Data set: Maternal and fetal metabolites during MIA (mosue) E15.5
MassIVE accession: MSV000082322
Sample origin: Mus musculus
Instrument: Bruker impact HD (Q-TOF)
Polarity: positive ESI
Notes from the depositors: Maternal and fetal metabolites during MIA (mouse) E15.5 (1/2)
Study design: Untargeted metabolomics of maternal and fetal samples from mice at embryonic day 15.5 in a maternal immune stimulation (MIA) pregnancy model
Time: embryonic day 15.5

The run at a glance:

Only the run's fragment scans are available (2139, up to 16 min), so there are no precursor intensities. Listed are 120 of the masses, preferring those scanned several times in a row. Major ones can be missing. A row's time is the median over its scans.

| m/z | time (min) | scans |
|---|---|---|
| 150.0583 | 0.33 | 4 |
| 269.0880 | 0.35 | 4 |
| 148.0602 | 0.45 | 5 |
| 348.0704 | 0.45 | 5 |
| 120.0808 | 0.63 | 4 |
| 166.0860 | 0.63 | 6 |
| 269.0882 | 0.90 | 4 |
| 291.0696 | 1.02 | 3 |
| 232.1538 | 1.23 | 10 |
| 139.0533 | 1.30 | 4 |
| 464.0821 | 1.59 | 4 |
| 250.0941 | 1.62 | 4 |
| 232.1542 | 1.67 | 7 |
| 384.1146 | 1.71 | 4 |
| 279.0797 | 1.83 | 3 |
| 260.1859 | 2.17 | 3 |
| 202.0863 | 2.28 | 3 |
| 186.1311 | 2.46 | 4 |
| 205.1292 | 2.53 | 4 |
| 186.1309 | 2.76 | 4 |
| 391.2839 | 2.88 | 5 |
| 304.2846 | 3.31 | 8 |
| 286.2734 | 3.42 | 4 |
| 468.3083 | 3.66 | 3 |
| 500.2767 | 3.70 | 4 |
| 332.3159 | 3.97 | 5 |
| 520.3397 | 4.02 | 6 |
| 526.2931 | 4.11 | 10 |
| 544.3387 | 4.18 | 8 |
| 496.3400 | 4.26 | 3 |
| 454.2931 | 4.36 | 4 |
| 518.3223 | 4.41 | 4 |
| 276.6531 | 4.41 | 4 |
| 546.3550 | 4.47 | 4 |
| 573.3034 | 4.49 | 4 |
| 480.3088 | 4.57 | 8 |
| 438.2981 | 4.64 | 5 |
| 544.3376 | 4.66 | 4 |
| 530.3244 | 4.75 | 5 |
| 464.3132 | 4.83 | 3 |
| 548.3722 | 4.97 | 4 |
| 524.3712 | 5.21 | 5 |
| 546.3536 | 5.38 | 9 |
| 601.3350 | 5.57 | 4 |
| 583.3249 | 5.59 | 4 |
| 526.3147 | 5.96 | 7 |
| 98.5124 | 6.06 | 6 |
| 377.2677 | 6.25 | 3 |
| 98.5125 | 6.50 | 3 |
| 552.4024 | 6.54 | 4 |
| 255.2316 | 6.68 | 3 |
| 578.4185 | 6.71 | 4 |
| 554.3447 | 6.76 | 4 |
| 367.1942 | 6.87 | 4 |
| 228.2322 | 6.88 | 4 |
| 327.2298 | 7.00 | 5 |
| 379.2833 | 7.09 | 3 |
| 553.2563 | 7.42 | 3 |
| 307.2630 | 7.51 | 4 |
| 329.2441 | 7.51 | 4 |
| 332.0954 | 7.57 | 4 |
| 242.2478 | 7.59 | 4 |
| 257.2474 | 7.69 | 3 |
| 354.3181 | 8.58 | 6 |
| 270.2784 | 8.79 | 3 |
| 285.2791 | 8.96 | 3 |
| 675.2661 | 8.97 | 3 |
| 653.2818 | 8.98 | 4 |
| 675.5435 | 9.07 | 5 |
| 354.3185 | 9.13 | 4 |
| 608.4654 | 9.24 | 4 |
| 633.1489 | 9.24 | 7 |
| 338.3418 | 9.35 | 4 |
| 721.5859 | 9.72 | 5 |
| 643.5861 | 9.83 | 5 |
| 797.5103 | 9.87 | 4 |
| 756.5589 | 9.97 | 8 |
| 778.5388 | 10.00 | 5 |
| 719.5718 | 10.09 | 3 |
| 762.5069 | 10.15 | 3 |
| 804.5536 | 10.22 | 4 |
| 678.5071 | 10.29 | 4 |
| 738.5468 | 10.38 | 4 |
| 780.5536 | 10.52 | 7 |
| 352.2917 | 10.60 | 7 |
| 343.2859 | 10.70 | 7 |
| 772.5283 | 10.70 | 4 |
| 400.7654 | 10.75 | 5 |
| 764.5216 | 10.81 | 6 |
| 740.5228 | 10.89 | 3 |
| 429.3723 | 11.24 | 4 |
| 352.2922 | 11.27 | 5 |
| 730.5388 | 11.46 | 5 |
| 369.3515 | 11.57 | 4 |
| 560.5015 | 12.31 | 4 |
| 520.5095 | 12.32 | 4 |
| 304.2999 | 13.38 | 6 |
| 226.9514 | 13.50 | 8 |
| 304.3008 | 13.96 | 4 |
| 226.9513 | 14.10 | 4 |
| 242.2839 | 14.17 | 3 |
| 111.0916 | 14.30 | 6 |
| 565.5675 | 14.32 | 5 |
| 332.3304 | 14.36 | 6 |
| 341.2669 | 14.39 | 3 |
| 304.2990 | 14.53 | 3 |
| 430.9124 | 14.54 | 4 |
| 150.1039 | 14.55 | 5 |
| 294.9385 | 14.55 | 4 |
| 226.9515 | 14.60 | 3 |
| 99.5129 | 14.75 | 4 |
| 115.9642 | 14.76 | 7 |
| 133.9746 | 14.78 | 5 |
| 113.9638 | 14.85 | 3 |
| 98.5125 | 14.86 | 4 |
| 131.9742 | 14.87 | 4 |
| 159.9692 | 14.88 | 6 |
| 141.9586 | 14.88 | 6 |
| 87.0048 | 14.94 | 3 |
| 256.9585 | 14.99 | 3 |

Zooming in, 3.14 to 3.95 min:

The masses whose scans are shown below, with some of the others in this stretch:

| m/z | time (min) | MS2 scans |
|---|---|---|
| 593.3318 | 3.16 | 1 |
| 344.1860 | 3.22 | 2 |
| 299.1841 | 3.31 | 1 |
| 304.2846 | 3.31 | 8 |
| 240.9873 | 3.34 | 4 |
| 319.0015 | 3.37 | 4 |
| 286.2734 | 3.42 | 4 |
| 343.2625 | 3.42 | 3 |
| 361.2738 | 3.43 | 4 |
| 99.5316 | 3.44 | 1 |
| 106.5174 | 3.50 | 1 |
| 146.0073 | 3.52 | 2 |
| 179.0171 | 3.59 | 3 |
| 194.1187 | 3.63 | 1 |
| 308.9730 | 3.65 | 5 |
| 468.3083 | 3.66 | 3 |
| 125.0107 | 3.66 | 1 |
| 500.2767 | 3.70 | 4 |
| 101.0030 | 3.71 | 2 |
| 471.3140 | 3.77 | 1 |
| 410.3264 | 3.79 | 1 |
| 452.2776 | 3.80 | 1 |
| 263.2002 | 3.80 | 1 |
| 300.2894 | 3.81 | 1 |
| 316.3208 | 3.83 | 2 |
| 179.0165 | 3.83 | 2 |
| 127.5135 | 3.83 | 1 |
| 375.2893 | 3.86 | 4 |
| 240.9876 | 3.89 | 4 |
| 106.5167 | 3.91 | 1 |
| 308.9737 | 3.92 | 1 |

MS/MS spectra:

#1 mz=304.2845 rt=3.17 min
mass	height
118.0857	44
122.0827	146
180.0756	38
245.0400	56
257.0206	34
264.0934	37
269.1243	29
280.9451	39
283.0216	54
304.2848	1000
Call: Ion formula probably C17H38NO3+.

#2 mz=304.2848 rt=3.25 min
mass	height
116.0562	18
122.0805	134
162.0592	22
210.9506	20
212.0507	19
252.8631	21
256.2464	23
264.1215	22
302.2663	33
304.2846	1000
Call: Ion formula probably C17H38NO3+.

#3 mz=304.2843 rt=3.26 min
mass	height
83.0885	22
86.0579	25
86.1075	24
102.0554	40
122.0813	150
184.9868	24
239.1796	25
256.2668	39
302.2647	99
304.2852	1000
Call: Ion formula probably C17H38NO3+.

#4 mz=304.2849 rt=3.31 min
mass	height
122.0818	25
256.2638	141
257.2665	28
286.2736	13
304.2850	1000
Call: C17H38NO3+; most likely C17H37NO3 as [M+H]+. No structure assigned. Class: Organonitrogen compounds.
Ranked candidates for C17H37NO3 [M+H]+: N,N-bis(2-hydroxyethyl)tridecan-1-amine oxide, CCCCCCCCCCCCC[N+]([O-])(CCO)CCO (0.51) | other (0.49)
Peaks: m/z 304.2850 C17H38NO3+ precursor | m/z 286.2736 C17H36NO2+ loss of H2O | m/z 256.2638 C16H34NO+ loss of CH4O2 | m/z 122.0818 C4H12NO3+

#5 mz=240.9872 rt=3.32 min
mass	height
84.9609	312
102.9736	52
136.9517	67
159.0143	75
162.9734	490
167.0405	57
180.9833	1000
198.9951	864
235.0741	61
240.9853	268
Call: Likely inorganic or metal-containing ion.

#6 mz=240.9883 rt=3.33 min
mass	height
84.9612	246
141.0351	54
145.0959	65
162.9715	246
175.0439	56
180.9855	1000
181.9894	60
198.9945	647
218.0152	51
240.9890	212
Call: Likely inorganic or metal-containing ion.

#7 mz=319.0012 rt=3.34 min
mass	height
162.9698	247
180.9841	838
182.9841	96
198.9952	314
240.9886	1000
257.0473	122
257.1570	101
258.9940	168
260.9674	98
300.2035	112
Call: No confident match or formula.

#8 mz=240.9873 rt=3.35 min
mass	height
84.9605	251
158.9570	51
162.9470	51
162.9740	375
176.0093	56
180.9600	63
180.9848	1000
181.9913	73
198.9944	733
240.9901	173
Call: Likely inorganic or metal-containing ion.

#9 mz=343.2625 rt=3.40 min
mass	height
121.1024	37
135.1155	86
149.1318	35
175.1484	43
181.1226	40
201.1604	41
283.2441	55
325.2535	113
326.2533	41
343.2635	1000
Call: Composition C23H35O2+; not identified further.

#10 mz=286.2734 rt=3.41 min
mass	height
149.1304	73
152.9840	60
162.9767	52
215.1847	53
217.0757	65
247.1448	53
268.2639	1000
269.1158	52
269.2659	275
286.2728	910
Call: C17H36NO2+; most likely C17H35NO2 as [M+H]+. No structure assigned.
Ranked candidates for C17H35NO2 [M+H]+: 3-dehydro-15-methylhexadecasphinganine, CC(C)CCCCCCCCCCCC(=O)C(N)CO (0.10) | other (0.90)
Peaks: m/z 286.2728 C17H36NO2+ precursor | m/z 268.2639 C17H34NO+ loss of H2O

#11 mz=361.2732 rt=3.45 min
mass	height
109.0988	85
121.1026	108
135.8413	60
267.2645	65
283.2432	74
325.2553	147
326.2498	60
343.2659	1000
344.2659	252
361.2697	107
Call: Composition C23H37O3+; not identified further.

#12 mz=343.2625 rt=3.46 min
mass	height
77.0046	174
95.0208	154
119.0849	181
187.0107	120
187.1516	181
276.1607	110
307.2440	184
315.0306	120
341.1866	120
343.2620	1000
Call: Ion formula probably C23H35O2+. Some main peaks are unassigned, so the spectrum may be mixed.

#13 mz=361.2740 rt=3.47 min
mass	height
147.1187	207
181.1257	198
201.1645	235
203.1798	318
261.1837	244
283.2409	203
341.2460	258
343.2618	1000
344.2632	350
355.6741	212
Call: Composition C23H37O3+; not identified further. Some main peaks are unassigned, so the spectrum may be mixed.

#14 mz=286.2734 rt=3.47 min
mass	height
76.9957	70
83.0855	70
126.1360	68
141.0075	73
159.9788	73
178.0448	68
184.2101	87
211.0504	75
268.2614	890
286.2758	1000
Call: Precursor loses H2O to 268.2614. Formula candidates: C17H36NO2+ 0.55. If right, neutral C17H35NO2, [M+H]+. Under C17H36NO2+: fragment formulas: 268.2614 C17H34NO+, 83.0855 C6H11+.

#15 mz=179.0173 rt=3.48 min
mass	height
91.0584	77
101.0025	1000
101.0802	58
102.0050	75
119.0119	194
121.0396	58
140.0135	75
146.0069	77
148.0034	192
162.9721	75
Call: Ion formula probably C4H12NaO2S2+. This spectrum alone may not be enough to confirm it.
Peaks: m/z 101.0025 C2H6NaOS+ loss of C2H6OS

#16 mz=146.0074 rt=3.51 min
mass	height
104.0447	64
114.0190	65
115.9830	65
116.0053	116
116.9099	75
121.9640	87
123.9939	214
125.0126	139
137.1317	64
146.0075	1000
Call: By mass alone: 114.0190 C4H4NO3+.

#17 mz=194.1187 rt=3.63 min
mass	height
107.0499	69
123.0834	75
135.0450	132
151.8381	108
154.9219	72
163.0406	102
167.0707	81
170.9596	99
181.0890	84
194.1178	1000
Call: Ion formula probably C11H16NO2+. This scan alone may not settle the call.

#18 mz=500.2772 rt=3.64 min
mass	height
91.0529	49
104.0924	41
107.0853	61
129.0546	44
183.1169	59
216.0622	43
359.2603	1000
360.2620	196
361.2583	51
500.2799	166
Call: Composition C25H43NO7P+; not identified further.

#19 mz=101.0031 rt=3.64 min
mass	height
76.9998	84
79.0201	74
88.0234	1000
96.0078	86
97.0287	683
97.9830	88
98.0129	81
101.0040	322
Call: No confident match or formula.

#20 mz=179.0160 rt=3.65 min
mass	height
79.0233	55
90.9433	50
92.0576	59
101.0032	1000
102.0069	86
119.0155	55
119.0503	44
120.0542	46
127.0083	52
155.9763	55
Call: Ion formula probably C4H12NaO2S2+. This spectrum alone may not be enough to confirm it.
Peaks: m/z 101.0032 C2H6NaOS+ loss of C2H6OS

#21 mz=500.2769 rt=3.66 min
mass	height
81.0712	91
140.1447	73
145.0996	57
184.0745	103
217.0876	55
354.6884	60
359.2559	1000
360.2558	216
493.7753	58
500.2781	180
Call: Ion formula probably C25H43NO7P+. Class: Glycerophospholipids.
Peaks: m/z 500.2781 C25H43NO7P+ precursor | m/z 359.2559 C23H35O3+ | m/z 145.0996 C11H13+

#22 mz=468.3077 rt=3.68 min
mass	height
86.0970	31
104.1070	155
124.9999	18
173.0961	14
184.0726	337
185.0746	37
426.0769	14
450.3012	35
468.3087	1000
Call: [M+H]+ of LPC 14:0, C22H46NO7P (rule-based lipid annotation).
Peaks: m/z 468.3087 C22H47NO7P+ precursor | m/z 184.0726 C5H15NO4P+ | m/z 173.0961 C12H13O+ | m/z 124.9999 C2H6O4P+ | m/z 104.1070 C5H14NO+ | m/z 86.0970 C5H12N+

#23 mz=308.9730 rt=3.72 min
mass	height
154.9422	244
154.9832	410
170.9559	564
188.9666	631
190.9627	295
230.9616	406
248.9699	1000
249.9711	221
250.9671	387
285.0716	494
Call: Not annotated.

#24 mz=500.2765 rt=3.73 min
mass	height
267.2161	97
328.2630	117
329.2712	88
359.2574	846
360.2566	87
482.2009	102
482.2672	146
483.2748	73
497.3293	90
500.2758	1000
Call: Ion formula probably C25H43NO7P+. Class: Glycerophospholipids.
Peaks: m/z 500.2758 C25H43NO7P+ precursor | m/z 482.2672 C25H41NO6P+ loss of H2O | m/z 359.2574 C23H35O3+ | m/z 329.2712 C22H35NO+• | m/z 328.2630 C22H34NO+

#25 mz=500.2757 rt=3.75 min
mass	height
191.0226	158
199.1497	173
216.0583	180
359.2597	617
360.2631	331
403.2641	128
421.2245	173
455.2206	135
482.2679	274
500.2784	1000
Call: Level 3: LPE 20:5 | C25H42NO7P | [M+H]+.
Peaks: m/z 500.2784 C25H43NO7P+ precursor | m/z 482.2679 C25H41NO6P+ loss of H2O | m/z 455.2206 C23H36O7P+ loss of C2H7N | m/z 360.2631 C19H39NO3P+

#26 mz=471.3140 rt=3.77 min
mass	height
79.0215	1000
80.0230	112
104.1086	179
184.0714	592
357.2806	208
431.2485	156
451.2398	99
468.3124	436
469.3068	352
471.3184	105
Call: Unassigned.

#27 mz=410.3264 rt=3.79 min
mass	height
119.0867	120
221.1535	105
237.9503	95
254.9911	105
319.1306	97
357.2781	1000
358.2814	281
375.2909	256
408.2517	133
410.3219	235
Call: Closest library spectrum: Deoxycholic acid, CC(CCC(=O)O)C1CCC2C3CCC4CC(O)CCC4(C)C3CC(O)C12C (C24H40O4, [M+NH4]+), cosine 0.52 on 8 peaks; too weak to name it.

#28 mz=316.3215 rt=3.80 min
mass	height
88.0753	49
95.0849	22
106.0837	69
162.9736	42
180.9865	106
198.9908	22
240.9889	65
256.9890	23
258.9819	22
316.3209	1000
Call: Ion formula probably C19H42NO2+. This scan alone may not settle the call.

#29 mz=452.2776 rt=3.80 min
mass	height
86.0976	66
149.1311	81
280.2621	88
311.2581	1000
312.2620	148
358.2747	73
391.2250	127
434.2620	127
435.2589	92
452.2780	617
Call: [M+H]+ of LPE 16:1, C21H42NO7P (rule-based lipid annotation).
Peaks: m/z 452.2780 C21H43NO7P+ precursor | m/z 434.2620 C21H41NO6P+ loss of H2O | m/z 391.2250 C19H36O6P+ loss of C2H7NO | m/z 311.2581 C19H35O3+ | m/z 280.2621 C18H34NO+ | m/z 149.1311 C11H17+

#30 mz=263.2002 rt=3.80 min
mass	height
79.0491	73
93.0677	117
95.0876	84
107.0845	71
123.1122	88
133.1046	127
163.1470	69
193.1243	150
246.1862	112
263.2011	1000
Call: Composition C17H27O2+; not identified further.

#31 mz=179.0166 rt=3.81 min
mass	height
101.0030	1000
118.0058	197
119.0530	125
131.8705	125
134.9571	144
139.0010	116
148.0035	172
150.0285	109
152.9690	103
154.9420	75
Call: Ion formula probably C4H12NaO2S2+. This spectrum alone may not be enough to confirm it.

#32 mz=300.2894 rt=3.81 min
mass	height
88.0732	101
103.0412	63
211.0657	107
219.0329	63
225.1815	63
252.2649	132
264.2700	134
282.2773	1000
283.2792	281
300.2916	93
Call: C18H38NO2+; most likely C18H37NO2 as [M+H]+. No structure assigned.
Peaks: m/z 300.2916 C18H38NO2+ precursor | m/z 282.2773 C18H36NO+ loss of H2O

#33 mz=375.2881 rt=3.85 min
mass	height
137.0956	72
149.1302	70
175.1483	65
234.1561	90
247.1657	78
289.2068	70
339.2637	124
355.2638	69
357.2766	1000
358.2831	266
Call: C24H39O3+; most likely C24H38O3 as [M+H]+. No structure assigned.
Peaks: m/z 358.2831 C24H38O2+• | m/z 357.2766 C24H37O2+ loss of H2O | m/z 175.1483 C13H19+ | m/z 137.0956 C9H13O+

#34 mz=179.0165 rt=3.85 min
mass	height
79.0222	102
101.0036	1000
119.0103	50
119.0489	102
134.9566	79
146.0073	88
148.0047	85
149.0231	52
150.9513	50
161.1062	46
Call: Ion formula probably C4H12NaO2S2+. This spectrum alone may not be enough to confirm it.
Peaks: m/z 101.0036 C2H6NaOS+ loss of C2H6OS

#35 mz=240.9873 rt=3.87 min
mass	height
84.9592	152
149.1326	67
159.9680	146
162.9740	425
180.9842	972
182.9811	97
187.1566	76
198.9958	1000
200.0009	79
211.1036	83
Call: Likely inorganic or metal-containing ion.

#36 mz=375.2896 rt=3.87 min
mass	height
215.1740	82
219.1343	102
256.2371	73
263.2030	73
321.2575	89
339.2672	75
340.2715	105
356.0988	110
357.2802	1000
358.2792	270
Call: Composition C24H39O3+; not identified further.

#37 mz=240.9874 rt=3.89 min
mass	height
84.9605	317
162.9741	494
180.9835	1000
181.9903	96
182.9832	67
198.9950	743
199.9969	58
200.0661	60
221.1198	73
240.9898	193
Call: Likely inorganic or metal-containing ion.

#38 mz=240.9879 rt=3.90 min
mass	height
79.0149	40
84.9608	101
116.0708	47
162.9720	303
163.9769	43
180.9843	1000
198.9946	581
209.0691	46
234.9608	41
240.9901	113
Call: Likely inorganic or metal-containing ion.

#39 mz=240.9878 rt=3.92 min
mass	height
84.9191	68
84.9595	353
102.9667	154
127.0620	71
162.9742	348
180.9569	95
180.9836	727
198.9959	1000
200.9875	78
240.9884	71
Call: Likely inorganic or metal-containing ion.

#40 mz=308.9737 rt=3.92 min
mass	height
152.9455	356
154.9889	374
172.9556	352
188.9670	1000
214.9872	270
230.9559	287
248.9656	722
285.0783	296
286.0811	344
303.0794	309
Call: Unknown.

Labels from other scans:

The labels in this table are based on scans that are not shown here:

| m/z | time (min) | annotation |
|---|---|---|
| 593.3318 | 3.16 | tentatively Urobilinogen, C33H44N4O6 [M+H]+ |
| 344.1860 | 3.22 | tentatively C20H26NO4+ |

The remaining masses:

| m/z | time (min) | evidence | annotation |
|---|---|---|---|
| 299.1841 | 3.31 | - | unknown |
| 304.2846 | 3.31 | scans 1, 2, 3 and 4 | probably C17H37NO3 [M+H]+ |
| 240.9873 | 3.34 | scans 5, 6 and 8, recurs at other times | probably an inorganic or metal-containing ion (perhaps background, or a peak's tail) |
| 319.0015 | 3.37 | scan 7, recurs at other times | unknown (perhaps background, or a peak's tail) |
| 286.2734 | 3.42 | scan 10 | probably C17H35NO2 [M+H]+ |
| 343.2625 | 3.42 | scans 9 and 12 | probably C23H35O2+ |
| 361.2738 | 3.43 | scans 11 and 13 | probably C23H37O3+ |
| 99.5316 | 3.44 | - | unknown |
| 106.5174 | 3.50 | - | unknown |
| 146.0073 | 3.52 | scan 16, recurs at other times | unknown (perhaps background, or a peak's tail) |
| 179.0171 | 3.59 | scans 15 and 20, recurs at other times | tentatively C4H12NaO2S2+ (perhaps background, or a peak's tail) |
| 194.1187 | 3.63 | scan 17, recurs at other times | tentatively C11H16NO2+ (perhaps background, or a peak's tail) |
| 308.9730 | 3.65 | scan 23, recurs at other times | unknown (perhaps background, or a peak's tail) |
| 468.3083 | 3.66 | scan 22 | LPC 14:0, C22H46NO7P [M+H]+ |
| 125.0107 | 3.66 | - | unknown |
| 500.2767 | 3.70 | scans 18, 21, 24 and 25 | LPE 20:5, C25H42NO7P [M+H]+ |
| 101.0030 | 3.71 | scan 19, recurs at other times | unknown (perhaps background, or a peak's tail) |
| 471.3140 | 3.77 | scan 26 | unknown |
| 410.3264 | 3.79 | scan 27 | unknown |
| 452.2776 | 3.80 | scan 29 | LPE 16:1, C21H42NO7P [M+H]+ |
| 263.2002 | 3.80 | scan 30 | probably C17H27O2+ |
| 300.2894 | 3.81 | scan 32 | probably C18H37NO2 [M+H]+ |
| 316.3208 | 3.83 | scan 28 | tentatively C19H42NO2+ |
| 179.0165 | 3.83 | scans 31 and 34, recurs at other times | tentatively C4H12NaO2S2+ (perhaps background, or a peak's tail) |
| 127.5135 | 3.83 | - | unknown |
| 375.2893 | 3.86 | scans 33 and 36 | probably C24H38O3 [M+H]+ |
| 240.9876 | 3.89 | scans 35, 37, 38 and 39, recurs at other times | probably an inorganic or metal-containing ion (perhaps background, or a peak's tail) |
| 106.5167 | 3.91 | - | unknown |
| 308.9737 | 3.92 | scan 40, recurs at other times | unknown (perhaps background, or a peak's tail) |